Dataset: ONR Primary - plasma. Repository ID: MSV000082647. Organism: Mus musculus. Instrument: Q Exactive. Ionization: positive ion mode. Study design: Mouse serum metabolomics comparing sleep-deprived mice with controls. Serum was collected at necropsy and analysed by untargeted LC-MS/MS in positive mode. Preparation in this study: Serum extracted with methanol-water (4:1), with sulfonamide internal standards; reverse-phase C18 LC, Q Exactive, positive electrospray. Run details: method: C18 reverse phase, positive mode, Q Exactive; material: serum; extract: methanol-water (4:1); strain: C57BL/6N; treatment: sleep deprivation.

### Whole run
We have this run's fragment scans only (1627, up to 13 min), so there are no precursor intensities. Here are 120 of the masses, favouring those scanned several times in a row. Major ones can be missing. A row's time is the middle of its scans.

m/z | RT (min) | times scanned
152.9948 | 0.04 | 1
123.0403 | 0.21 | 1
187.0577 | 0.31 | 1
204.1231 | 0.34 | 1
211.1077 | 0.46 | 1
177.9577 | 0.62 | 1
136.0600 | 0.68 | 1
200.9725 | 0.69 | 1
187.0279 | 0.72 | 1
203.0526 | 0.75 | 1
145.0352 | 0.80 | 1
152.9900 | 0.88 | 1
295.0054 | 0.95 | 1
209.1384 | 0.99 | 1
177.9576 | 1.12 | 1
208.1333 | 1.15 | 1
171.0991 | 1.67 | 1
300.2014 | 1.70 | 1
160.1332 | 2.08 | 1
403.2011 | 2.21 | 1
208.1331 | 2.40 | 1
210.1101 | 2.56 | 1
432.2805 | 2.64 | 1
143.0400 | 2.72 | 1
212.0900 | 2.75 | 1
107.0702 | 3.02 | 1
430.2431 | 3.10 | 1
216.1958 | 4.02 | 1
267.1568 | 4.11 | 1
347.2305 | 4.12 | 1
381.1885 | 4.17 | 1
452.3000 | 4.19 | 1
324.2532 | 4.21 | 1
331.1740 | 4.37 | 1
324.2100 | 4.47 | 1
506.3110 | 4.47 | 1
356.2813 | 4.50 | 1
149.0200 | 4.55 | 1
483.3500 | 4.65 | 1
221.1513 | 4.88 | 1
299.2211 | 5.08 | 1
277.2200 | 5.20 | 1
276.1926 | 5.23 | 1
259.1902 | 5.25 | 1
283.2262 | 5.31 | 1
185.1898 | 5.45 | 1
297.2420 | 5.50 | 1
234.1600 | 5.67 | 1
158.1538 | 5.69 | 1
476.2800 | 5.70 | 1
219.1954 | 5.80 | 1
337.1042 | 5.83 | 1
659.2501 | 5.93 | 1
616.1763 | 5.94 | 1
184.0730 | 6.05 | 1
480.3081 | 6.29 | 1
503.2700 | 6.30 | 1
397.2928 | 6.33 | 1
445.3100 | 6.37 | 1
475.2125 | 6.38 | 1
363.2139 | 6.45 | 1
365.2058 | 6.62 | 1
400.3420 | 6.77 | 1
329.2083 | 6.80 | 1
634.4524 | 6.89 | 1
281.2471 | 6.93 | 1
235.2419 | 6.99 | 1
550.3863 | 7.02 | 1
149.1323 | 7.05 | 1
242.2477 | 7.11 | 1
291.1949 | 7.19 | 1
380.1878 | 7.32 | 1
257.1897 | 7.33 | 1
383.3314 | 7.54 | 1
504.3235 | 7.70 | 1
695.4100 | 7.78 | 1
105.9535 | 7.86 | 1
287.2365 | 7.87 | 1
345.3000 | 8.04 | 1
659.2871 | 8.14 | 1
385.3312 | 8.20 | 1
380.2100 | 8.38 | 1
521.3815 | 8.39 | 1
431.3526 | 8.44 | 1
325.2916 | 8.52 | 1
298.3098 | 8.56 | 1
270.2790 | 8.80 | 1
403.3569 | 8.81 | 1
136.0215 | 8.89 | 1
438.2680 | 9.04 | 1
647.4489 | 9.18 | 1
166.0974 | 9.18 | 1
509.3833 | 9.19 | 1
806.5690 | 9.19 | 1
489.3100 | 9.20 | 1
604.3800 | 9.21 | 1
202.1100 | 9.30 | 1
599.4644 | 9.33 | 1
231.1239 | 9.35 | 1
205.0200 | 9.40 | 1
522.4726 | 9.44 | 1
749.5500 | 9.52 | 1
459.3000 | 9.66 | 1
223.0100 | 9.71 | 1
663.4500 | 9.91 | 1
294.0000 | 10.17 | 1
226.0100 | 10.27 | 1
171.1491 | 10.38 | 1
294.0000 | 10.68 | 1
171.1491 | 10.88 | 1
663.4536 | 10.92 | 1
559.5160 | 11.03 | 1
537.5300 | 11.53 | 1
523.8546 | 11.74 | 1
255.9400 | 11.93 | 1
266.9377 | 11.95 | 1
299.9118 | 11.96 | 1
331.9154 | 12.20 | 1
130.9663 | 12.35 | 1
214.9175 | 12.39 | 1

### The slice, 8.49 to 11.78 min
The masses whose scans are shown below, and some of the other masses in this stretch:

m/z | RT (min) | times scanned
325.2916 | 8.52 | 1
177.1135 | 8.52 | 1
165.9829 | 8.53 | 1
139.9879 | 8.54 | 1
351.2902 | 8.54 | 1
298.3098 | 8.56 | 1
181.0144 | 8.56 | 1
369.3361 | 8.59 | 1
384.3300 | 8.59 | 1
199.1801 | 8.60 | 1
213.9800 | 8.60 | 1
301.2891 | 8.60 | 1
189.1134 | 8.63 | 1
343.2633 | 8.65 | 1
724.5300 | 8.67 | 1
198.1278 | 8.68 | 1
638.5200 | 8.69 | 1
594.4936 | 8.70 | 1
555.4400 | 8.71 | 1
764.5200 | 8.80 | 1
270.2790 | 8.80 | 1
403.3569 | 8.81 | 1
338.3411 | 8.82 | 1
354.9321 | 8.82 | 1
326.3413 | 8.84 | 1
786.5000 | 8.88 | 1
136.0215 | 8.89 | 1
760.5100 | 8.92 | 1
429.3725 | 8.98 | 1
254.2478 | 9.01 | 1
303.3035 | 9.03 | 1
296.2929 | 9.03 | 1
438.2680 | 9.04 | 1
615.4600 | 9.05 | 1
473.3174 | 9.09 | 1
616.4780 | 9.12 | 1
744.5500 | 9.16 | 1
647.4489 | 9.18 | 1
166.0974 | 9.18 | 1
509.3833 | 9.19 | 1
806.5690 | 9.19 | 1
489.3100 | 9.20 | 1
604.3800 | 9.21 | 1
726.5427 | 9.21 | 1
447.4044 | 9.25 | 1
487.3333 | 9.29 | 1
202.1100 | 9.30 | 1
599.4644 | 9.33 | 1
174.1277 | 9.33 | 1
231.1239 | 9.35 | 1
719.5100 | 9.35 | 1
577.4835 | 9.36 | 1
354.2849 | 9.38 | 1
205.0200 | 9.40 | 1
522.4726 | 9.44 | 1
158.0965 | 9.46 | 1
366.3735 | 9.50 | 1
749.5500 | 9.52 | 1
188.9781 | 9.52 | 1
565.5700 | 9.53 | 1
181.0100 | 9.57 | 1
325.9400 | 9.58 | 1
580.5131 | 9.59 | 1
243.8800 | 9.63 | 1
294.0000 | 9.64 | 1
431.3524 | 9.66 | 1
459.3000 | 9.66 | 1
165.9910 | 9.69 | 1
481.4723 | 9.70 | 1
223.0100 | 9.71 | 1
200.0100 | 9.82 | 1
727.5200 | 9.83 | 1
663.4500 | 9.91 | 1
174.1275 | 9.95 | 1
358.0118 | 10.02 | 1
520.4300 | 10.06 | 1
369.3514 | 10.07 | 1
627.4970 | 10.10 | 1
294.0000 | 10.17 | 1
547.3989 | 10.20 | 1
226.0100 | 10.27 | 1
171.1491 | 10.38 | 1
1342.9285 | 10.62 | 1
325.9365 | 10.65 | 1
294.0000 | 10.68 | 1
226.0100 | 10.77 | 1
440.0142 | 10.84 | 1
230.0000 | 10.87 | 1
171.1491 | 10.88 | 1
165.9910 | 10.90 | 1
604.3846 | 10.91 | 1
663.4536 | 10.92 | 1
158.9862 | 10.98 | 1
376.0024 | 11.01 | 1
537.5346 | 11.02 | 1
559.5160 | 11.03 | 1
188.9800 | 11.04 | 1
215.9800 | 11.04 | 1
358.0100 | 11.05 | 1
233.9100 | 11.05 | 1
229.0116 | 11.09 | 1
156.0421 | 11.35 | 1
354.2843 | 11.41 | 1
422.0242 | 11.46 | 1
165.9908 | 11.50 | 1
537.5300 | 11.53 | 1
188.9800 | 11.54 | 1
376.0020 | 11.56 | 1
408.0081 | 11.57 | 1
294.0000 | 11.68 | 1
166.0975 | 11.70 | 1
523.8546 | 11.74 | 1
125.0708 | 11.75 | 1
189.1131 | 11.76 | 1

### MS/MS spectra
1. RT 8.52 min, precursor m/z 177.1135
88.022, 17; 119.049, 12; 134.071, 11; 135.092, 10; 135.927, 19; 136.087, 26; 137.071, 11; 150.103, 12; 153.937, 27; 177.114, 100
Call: Tentative composition C9H13N4+. A better scan would help confirm this.

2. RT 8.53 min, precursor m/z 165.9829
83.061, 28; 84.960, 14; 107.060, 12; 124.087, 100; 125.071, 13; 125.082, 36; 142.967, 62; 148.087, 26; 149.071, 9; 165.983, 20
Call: Unassigned.

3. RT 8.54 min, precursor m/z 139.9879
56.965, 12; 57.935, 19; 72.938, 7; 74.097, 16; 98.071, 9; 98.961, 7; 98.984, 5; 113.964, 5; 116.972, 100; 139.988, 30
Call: Probably not a sample metabolite as such: nickel adduct ion, NiC4H6N2+.

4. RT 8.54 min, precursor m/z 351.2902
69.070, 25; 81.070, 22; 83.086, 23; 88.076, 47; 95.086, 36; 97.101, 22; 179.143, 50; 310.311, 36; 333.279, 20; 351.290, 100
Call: Tentatively 3,4-Dimethyl-5-pentyl-2-furanundecanoic acid, CCCCCc1oc(CCCCCCCCCCC(=O)O)c(C)c1C or a related isomer (C22H38O3, [M+H]+).
Peak formulas, by exact mass:
- 69.070 C5H9+
- 81.070 C6H9+
- 83.086 C6H11+
- 95.086 C7H11+
- 97.101 C7H13+
- 179.143 C12H19O+
- 333.279 C22H37O2+ (loss of H2O)
- 351.290 precursor

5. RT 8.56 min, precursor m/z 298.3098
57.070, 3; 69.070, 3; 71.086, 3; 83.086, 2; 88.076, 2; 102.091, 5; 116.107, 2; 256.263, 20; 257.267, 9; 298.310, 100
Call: Likely formula C19H39NO ([M+H]+, ion C19H40NO+).
Peak formulas, by exact mass:
- 57.070 C4H9+
- 69.070 C5H9+
- 71.086 C5H11+
- 83.086 C6H11+
- 88.076 C4H10NO+
- 102.091 C5H12NO+
- 116.107 C6H14NO+
- 256.263 C16H34NO+ (loss of C3H6)
- 298.310 precursor

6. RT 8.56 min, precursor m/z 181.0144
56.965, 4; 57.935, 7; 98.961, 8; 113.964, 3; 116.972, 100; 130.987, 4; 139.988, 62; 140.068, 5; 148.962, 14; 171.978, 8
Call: Likely inorganic or metal-containing ion.

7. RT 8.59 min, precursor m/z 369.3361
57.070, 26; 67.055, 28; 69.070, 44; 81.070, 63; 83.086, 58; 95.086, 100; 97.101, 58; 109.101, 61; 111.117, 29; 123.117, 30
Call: Level 3: related to FA 22:1, with +CH2O (+30.0106 Da). (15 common, 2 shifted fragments) Likely C23H44O3, observed as [M+H]+. The formula is firmer than the structure.
Peak formulas, by exact mass:
- 57.070 C4H9+
- 67.055 C5H7+
- 69.070 C5H9+
- 81.070 C6H9+
- 83.086 C6H11+
- 95.086 C7H11+
- 97.101 C7H13+
- 109.101 C8H13+
- 111.117 C8H15+
- 123.117 C9H15+

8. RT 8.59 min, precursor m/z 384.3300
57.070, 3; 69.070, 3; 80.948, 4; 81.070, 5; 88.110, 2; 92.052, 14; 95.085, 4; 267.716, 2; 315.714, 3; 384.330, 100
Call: By mass alone: 95.085 C7H11+, 81.070 C6H9+, 69.070 C5H9+, 57.070 C4H9+. Candidate ion formulas, none certain: C23H46NOS+ 0.18.

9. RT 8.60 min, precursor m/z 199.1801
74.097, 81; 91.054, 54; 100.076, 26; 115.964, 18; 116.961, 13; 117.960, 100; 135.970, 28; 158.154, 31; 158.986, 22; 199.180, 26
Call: Ion formula C11H23N2O+; adduct and structure open.
Peak formulas, by exact mass:
- 74.097 C4H12N+
- 91.054 C7H7+
- 100.076 C5H10NO+ (loss of C6H13N)
- 158.154 C9H20NO+ (loss of C2H3N)
- 199.180 precursor

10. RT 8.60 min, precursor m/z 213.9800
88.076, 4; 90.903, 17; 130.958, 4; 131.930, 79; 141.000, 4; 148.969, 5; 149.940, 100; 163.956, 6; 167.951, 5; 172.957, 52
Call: Likely inorganic or metal-containing ion.

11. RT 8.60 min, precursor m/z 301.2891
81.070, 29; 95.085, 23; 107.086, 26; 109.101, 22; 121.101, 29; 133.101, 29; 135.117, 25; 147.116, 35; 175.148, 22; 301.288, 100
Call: Ion formula C22H37+; adduct and structure open.
Peak formulas, by exact mass:
- 81.070 C6H9+
- 95.085 C7H11+
- 107.086 C8H11+
- 109.101 C8H13+
- 121.101 C9H13+
- 133.101 C10H13+
- 135.117 C10H15+
- 147.116 C11H15+
- 175.148 C13H19+
- 301.288 precursor

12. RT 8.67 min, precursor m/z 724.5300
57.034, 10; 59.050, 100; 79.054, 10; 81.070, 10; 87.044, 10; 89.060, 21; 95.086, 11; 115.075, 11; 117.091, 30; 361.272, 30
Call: By mass alone: 117.091 C6H13O2+, 115.075 C6H11O2+, 95.086 C7H11+, 89.060 C4H9O2+, 87.044 C4H7O2+, 81.070 C6H9+, 79.054 C6H7+, 59.050 C3H7O+, 57.034 C3H5O+. Possible markers: 89.060 (polyethylene glycol unit).

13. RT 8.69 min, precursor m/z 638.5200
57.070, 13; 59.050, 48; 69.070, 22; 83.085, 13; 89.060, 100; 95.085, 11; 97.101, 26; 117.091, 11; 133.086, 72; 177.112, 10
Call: Likely formula C34H68O9 ([M+NH4]+, ion C34H72NO9+).
Ranked candidates for C34H68O9 [M+NH4]+:
- 0.53 CCCCCCCCC=CCCCCCCCCOCCOCCOCCOCCOCCOCCOCCOCCO
- 0.06 CCCCCCCCC=CCCCCCCCCC(O)COCCOCCOCCOCCOCCOCCOCCO
- 0.41 none of these
Peak formulas, by exact mass:
- 57.070 C4H9+
- 59.050 C3H7O+
- 69.070 C5H9+
- 83.085 C6H11+
- 95.085 C7H11+
- 97.101 C7H13+
- 117.091 C6H13O2+

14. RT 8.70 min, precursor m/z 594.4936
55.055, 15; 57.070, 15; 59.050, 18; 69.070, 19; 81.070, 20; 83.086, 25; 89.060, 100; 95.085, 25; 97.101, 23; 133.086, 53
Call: Tentatively CCCCCCCCC=CCCCCCCCCOCCOCCOCCOCCOCCOCCOCCO or a related isomer (C32H64O8, [M+NH4]+). Likely class: Organooxygen compounds.
Peak formulas, by exact mass:
- 55.055 C4H7+
- 57.070 C4H9+
- 59.050 C3H7O+
- 69.070 C5H9+
- 81.070 C6H9+
- 83.086 C6H11+
- 95.085 C7H11+
- 97.101 C7H13+

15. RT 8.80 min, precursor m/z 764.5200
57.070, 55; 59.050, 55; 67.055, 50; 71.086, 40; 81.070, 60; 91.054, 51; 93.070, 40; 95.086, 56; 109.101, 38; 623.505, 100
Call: PE 38:6, C43H74NO8P, [M+H]+; phosphatidylethanolamine by its class-specific fragments. Sum composition; the individual chains are not resolved.
Peak formulas, by exact mass:
- 57.070 C4H9+
- 59.050 C3H7O+
- 67.055 C5H7+
- 71.086 C5H11+
- 81.070 C6H9+
- 91.054 C7H7+
- 93.070 C7H9+
- 95.086 C7H11+
- 109.101 C8H13+
- 623.505 C41H67O4+

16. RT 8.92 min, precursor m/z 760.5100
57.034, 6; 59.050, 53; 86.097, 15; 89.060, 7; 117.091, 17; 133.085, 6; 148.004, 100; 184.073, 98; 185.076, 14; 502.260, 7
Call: By mass alone: 117.091 C6H13O2+, 89.060 C4H9O2+, 86.097 C5H12N+, 59.050 C3H7O+, 57.034 C3H5O+.

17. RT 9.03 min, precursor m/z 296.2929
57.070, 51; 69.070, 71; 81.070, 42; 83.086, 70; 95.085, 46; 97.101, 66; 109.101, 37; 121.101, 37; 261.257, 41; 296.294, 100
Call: Ion formula C19H38NO+; adduct and structure open. Likely class: Fatty Acyls.
Peak formulas, by exact mass:
- 57.070 C4H9+
- 69.070 C5H9+
- 81.070 C6H9+
- 83.086 C6H11+
- 95.085 C7H11+
- 97.101 C7H13+
- 109.101 C8H13+
- 121.101 C9H13+
- 261.257 C19H33+ (loss of H2O + NH3)
- 296.294 precursor

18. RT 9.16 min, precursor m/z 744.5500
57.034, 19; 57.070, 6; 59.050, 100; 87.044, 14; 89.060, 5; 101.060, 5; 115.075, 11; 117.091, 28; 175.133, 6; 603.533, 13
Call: Tentative composition C37H78NO13+.
Peak formulas, by exact mass:
- 57.034 C3H5O+
- 57.070 C4H9+
- 59.050 C3H7O+
- 87.044 C4H7O2+
- 89.060 C4H9O2+
- 101.060 C5H9O2+
- 115.075 C6H11O2+
- 117.091 C6H13O2+
- 175.133 C9H19O3+

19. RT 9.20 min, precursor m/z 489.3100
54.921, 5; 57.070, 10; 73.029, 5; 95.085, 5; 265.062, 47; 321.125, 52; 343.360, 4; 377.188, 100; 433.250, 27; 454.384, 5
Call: Likely formula C29H45O4P ([M+H]+, ion C29H46O4P+).
Peak formulas, by exact mass:
- 57.070 C4H9+
- 95.085 C7H11+
- 265.062 C13H14O4P+
- 321.125 C17H22O4P+
- 377.188 C21H30O4P+
- 433.250 C25H38O4P+ (loss of C4H8)

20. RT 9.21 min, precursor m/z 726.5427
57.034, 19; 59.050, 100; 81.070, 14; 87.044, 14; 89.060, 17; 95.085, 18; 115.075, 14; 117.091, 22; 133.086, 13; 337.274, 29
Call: Tentative composition C41H77NO7P+.
Peak formulas, by exact mass:
- 57.034 C3H5O+
- 59.050 C3H7O+
- 81.070 C6H9+
- 87.044 C4H7O2+
- 95.085 C7H11+
- 115.075 C6H11O2+
- 117.091 C6H13O2+
- 337.274 C21H37O3+

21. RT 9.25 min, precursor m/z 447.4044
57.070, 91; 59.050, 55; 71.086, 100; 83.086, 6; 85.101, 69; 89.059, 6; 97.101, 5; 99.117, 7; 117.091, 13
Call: Likely formula C26H54O5 ([M+H]+, ion C26H55O5+).
Ranked candidates for C26H54O5 [M+H]+:
- 0.16 CCCCCCCCCCCCCCOCC(C)OCC(C)OCC(C)OCC(C)O (in silico)
- 0.05 2-[2-[2-(2-octadecoxyethoxy)ethoxy]ethoxy]ethanol, CCCCCCCCCCCCCCCCCCOCCOCCOCCOCCO
- 0.79 none of these
Peak formulas, by exact mass:
- 57.070 C4H9+
- 59.050 C3H7O+
- 71.086 C5H11+
- 83.086 C6H11+
- 85.101 C6H13+
- 97.101 C7H13+
- 99.117 C7H15+
- 117.091 C6H13O2+

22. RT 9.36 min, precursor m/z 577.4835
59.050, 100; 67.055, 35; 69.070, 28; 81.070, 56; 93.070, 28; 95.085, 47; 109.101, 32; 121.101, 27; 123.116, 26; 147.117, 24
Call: Best formula C36H64O5 as [M+H]+; not identified further.
Peak formulas, by exact mass:
- 59.050 C3H7O+
- 67.055 C5H7+
- 69.070 C5H9+
- 81.070 C6H9+
- 93.070 C7H9+
- 95.085 C7H11+
- 109.101 C8H13+
- 121.101 C9H13+
- 123.116 C9H15+
- 147.117 C11H15+

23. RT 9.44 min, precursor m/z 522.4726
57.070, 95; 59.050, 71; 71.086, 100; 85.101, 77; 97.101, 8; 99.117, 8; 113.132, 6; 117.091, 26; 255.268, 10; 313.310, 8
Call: Likely formula C29H60O6 ([M+NH4]+, ion C29H64NO6+).
Ranked candidates for C29H60O6 [M+NH4]+:
- 0.15 CCCCCCCCCCCCCCOCC(C)OCC(C)OCC(C)OCC(C)OCC(C)O (in silico)
- 0.85 none of these
Peak formulas, by exact mass:
- 57.070 C4H9+
- 59.050 C3H7O+
- 71.086 C5H11+
- 85.101 C6H13+
- 97.101 C7H13+
- 99.117 C7H15+
- 113.132 C8H17+
- 117.091 C6H13O2+
- 255.268 C17H35O+

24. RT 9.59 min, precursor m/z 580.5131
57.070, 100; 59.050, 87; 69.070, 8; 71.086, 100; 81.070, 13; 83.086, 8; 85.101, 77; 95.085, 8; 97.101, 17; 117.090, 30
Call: Likely formula C32H66O7 ([M+NH4]+, ion C32H70NO7+).
Ranked candidates for C32H66O7 [M+NH4]+:
- 0.20 CCCCCCCCCCCCCCOCC(C)OCC(C)OCC(C)OCC(C)OCC(C)OCC(C)O (in silico)
- 0.80 none of these
Peak formulas, by exact mass:
- 57.070 C4H9+
- 59.050 C3H7O+
- 69.070 C5H9+
- 71.086 C5H11+
- 81.070 C6H9+
- 83.086 C6H11+
- 85.101 C6H13+
- 95.085 C7H11+
- 97.101 C7H13+
- 117.090 C6H13O2+

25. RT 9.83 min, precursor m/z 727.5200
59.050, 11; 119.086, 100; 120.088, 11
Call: By mass alone: 119.086 C9H11+, 59.050 C3H7O+.

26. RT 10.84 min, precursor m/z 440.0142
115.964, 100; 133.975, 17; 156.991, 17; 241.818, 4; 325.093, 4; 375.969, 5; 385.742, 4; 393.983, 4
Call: Likely inorganic or metal-containing ion.

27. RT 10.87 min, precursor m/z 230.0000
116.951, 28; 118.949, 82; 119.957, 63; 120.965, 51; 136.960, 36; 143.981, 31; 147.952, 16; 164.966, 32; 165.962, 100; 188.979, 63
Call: Likely inorganic or metal-containing ion.

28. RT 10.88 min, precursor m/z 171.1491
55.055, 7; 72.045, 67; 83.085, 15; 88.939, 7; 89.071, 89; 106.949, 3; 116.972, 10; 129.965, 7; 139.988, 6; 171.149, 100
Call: [M+H]+ of C9H18N2O; best candidate, uncertain: 3-Cyclohexyl-1,1-dimethylurea, CN(C)C(=O)NC1CCCCC1.
Ranked candidates for C9H18N2O [M+H]+:
- 0.52 3-Cyclohexyl-1,1-dimethylurea, CN(C)C(=O)NC1CCCCC1
- 0.48 none of these
Peak formulas, by exact mass:
- 55.055 C4H7+
- 72.045 C3H6NO+ (loss of C6H13N)
- 83.085 C6H11+ (loss of C3H8N2O)
- 89.071 C3H9N2O+ (loss of C6H10)
- 171.149 precursor

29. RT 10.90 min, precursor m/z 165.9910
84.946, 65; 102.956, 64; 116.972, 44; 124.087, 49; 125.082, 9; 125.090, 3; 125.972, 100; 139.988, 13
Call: Likely inorganic or metal-containing ion.

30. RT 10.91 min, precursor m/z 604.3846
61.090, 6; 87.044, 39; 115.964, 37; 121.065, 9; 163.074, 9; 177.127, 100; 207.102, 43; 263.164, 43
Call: [M+NH4]+ of C34H50O8, probably Cc1cc(CCC(=O)OCCOCCOCCOC(=O)CCc2cc(C)c(O)c(C(C)(C)C)c2)cc(C(C)(C)C)c1O.
Ranked candidates for C34H50O8 [M+NH4]+:
- 0.83 Cc1cc(CCC(=O)OCCOCCOCCOC(=O)CCc2cc(C)c(O)c(C(C)(C)C)c2)cc(C(C)(C)C)c1O
- 0.17 none of these
Peak formulas, by exact mass:
- 87.044 C4H7O2+
- 121.065 C8H9O+
- 163.074 C10H11O2+
- 177.127 C12H17O+ (piece *Cc1cc(C)c(O)c(C(C)(C)C)c1)
- 207.102 C12H15O3+
- 263.164 C16H23O3+ (piece *CCOC(=O)CCc1cc(C)c(O)c(C(C)(C)C)c1)

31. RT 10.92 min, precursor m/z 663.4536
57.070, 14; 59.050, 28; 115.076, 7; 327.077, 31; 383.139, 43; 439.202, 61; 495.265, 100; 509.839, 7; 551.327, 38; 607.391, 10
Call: By mass alone: 115.076 C6H11O2+, 59.050 C3H7O+, 57.070 C4H9+.

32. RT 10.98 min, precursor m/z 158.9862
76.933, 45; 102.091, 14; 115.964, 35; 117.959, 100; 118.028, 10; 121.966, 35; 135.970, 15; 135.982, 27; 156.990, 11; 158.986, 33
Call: Likely inorganic or metal-containing ion.

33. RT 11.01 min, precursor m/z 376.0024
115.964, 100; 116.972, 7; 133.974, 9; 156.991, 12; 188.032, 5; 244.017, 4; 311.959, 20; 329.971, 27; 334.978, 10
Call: Likely inorganic or metal-containing ion.

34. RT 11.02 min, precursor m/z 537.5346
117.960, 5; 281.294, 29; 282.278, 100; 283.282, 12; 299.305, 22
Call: Tentatively N-[2-(hexadecanoylamino)ethyl]hexadecanamide, CCCCCCCCCCCCCCCC(=O)NCCNC(=O)CCCCCCCCCCCCCCC or a related isomer (C34H68N2O2, [M+H]+).
Peak formulas, by exact mass:
- 281.294 C18H37N2+
- 282.278 C18H36NO+
- 299.305 C18H39N2O+

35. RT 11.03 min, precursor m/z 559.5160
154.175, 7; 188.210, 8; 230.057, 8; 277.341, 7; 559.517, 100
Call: Elutes with scan 34, and the two masses fit one molecule, C34H68N2O2, as [M+H]+ there and [M+Na]+ here. The ion is then C34H68N2NaO2+.

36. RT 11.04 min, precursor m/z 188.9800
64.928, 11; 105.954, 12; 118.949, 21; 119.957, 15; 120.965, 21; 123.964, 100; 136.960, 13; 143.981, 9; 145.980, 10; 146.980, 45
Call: Likely inorganic or metal-containing ion.

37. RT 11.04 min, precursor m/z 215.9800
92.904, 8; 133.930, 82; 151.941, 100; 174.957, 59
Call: Likely inorganic or metal-containing ion.

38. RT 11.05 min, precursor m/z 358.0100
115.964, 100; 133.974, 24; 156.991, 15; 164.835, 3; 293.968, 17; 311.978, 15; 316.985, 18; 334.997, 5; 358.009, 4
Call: Likely inorganic or metal-containing ion.

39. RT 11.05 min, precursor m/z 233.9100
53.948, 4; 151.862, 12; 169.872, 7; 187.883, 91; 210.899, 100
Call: Likely inorganic or metal-containing ion.

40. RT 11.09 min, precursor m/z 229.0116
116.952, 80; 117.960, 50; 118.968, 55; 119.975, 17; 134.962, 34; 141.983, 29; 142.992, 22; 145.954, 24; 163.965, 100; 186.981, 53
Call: Likely inorganic or metal-containing ion.

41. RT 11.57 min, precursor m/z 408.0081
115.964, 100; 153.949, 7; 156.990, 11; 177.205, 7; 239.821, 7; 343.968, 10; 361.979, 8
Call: Likely inorganic or metal-containing ion.

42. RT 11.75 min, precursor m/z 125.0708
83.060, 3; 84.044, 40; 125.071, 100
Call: Ion formula C6H9N2O+; adduct and structure open.
Peak formulas, by exact mass:
- 83.060 C4H7N2+ (loss of C2H2O)
- 84.044 C4H6NO+ (loss of C2H3N)
- 125.071 precursor

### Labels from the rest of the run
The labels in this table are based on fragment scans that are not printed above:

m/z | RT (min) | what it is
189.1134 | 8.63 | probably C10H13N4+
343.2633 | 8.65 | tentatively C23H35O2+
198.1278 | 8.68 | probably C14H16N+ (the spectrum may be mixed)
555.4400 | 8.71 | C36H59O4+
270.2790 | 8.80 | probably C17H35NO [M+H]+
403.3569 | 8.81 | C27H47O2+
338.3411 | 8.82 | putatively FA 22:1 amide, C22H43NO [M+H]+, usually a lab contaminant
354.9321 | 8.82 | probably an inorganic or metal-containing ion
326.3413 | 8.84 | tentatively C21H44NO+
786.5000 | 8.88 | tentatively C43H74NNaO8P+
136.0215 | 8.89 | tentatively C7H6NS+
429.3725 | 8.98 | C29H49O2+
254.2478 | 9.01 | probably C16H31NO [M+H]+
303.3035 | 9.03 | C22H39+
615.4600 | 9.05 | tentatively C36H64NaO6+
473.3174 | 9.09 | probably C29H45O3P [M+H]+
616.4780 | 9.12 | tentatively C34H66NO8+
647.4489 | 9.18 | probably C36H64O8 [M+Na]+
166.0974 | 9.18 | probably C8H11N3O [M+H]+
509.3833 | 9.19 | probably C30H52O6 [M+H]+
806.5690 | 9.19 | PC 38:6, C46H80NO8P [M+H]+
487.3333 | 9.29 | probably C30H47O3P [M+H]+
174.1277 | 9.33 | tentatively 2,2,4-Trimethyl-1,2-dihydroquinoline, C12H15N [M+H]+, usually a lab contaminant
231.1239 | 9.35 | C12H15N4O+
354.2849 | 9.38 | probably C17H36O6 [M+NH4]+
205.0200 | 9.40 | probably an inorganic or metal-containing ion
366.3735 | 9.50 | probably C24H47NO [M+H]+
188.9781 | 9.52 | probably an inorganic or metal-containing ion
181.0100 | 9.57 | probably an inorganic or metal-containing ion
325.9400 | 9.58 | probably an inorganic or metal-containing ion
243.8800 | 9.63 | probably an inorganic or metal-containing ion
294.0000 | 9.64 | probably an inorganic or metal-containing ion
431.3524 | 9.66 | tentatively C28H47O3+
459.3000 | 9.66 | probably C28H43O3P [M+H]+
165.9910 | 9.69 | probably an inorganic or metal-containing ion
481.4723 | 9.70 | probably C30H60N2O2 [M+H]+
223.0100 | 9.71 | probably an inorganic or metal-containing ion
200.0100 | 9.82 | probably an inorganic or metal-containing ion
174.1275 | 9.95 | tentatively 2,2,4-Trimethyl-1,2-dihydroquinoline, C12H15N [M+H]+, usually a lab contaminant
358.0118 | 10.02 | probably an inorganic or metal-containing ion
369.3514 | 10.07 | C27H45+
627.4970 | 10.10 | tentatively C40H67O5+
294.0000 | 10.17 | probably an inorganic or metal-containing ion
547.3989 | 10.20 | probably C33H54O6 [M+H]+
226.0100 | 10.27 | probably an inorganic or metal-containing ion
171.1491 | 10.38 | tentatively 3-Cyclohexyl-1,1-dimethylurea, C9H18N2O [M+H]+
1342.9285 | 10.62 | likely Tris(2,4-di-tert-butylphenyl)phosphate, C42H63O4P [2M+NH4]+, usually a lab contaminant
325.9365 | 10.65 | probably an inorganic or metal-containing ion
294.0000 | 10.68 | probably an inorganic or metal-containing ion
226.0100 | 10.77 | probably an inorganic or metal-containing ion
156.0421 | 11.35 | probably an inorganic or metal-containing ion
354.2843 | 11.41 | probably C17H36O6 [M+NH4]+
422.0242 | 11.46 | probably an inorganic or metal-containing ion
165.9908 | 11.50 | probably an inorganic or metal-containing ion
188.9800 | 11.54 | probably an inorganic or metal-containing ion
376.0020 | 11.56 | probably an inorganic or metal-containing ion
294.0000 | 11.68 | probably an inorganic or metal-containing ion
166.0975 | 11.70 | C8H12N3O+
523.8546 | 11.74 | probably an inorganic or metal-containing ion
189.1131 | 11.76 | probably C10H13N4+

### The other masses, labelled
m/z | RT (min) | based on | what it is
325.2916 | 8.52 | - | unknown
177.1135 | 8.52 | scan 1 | tentatively C9H13N4+
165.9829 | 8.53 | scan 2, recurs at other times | unknown (perhaps background, or a peak's tail)
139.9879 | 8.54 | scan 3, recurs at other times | probably a nickel adduct ion (perhaps background, or a peak's tail)
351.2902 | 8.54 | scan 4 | tentatively 3,4-Dimethyl-5-pentyl-2-furanundecanoic acid or an isomer, C22H38O3 [M+H]+
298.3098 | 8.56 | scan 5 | probably C19H39NO [M+H]+
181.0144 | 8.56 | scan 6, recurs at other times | probably an inorganic or metal-containing ion (perhaps background, or a peak's tail)
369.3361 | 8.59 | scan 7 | probably C23H44O3 [M+H]+
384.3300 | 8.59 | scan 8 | unknown
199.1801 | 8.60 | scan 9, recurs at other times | C11H23N2O+ (perhaps background, or a peak's tail)
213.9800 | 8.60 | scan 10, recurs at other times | probably an inorganic or metal-containing ion (perhaps background, or a peak's tail)
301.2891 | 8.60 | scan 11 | C22H37+
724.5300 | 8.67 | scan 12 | unknown
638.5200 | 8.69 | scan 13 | probably C34H68O9 [M+NH4]+
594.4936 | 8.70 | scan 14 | tentatively CCCCCCCCC=CCCCCCCCCOCCOCCOCCOCCOCCOCCOCCO or an isomer, C32H64O8 [M+NH4]+, usually a lab contaminant
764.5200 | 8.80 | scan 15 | PE 38:6, C43H74NO8P [M+H]+
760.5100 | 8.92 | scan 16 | unknown
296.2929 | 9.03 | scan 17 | C19H38NO+
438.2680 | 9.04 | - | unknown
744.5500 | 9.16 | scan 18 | tentatively C37H78NO13+
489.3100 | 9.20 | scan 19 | probably C29H45O4P [M+H]+
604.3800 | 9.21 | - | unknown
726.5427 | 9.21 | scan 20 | tentatively C41H77NO7P+
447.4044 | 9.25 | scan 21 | probably C26H54O5 [M+H]+
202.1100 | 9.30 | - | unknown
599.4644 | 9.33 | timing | probably [M+Na]+ of the molecule that gives 577.4835 (C36H64O5)
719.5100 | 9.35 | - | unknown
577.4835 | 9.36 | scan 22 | probably C36H64O5 [M+H]+
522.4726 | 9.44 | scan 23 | probably C29H60O6 [M+NH4]+
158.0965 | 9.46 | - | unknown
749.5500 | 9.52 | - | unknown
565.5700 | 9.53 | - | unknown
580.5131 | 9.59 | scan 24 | probably C32H66O7 [M+NH4]+
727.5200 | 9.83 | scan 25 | unknown
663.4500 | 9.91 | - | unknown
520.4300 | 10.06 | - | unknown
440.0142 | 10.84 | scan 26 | probably an inorganic or metal-containing ion
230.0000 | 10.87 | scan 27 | probably an inorganic or metal-containing ion
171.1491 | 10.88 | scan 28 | tentatively 3-Cyclohexyl-1,1-dimethylurea, C9H18N2O [M+H]+
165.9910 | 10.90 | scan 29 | probably an inorganic or metal-containing ion
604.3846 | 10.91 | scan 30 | likely Cc1cc(CCC(=O)OCCOCCOCCOC(=O)CCc2cc(C)c(O)c(C(C)(C)C)c2)cc(C(C)(C)C)c1O, C34H50O8 [M+NH4]+, usually a lab contaminant
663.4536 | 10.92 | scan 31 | unknown
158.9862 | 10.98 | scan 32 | probably an inorganic or metal-containing ion
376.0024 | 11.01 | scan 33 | probably an inorganic or metal-containing ion
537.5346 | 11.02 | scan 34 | tentatively N-[2-(hexadecanoylamino)ethyl]hexadecanamide or an isomer, C34H68N2O2 [M+H]+, usually a lab contaminant
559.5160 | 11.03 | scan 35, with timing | probably [M+Na]+ of the molecule that gives 537.5346 (tentatively N-[2-(hexadecanoylamino)ethyl]hexadecanamide or an isomer), usually a lab contaminant
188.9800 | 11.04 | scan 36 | probably an inorganic or metal-containing ion
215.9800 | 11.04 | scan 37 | probably an inorganic or metal-containing ion
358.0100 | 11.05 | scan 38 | probably an inorganic or metal-containing ion
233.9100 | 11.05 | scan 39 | probably an inorganic or metal-containing ion
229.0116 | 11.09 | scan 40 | probably an inorganic or metal-containing ion
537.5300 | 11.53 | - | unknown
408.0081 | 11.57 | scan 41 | probably an inorganic or metal-containing ion
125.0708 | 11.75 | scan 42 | C6H9N2O+

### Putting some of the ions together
- At 9.36 min, 2 masses probably come from one molecule, C36H64O5: 577.4835 [M+H]+ and 599.4644 [M+Na]+.
- At 11.02 min, 2 masses probably come from one molecule, tentatively N-[2-(hexadecanoylamino)ethyl]hexadecanamide or an isomer (C34H68N2O2), usually a lab contaminant: 537.5346 [M+H]+ and 559.5160 [M+Na]+.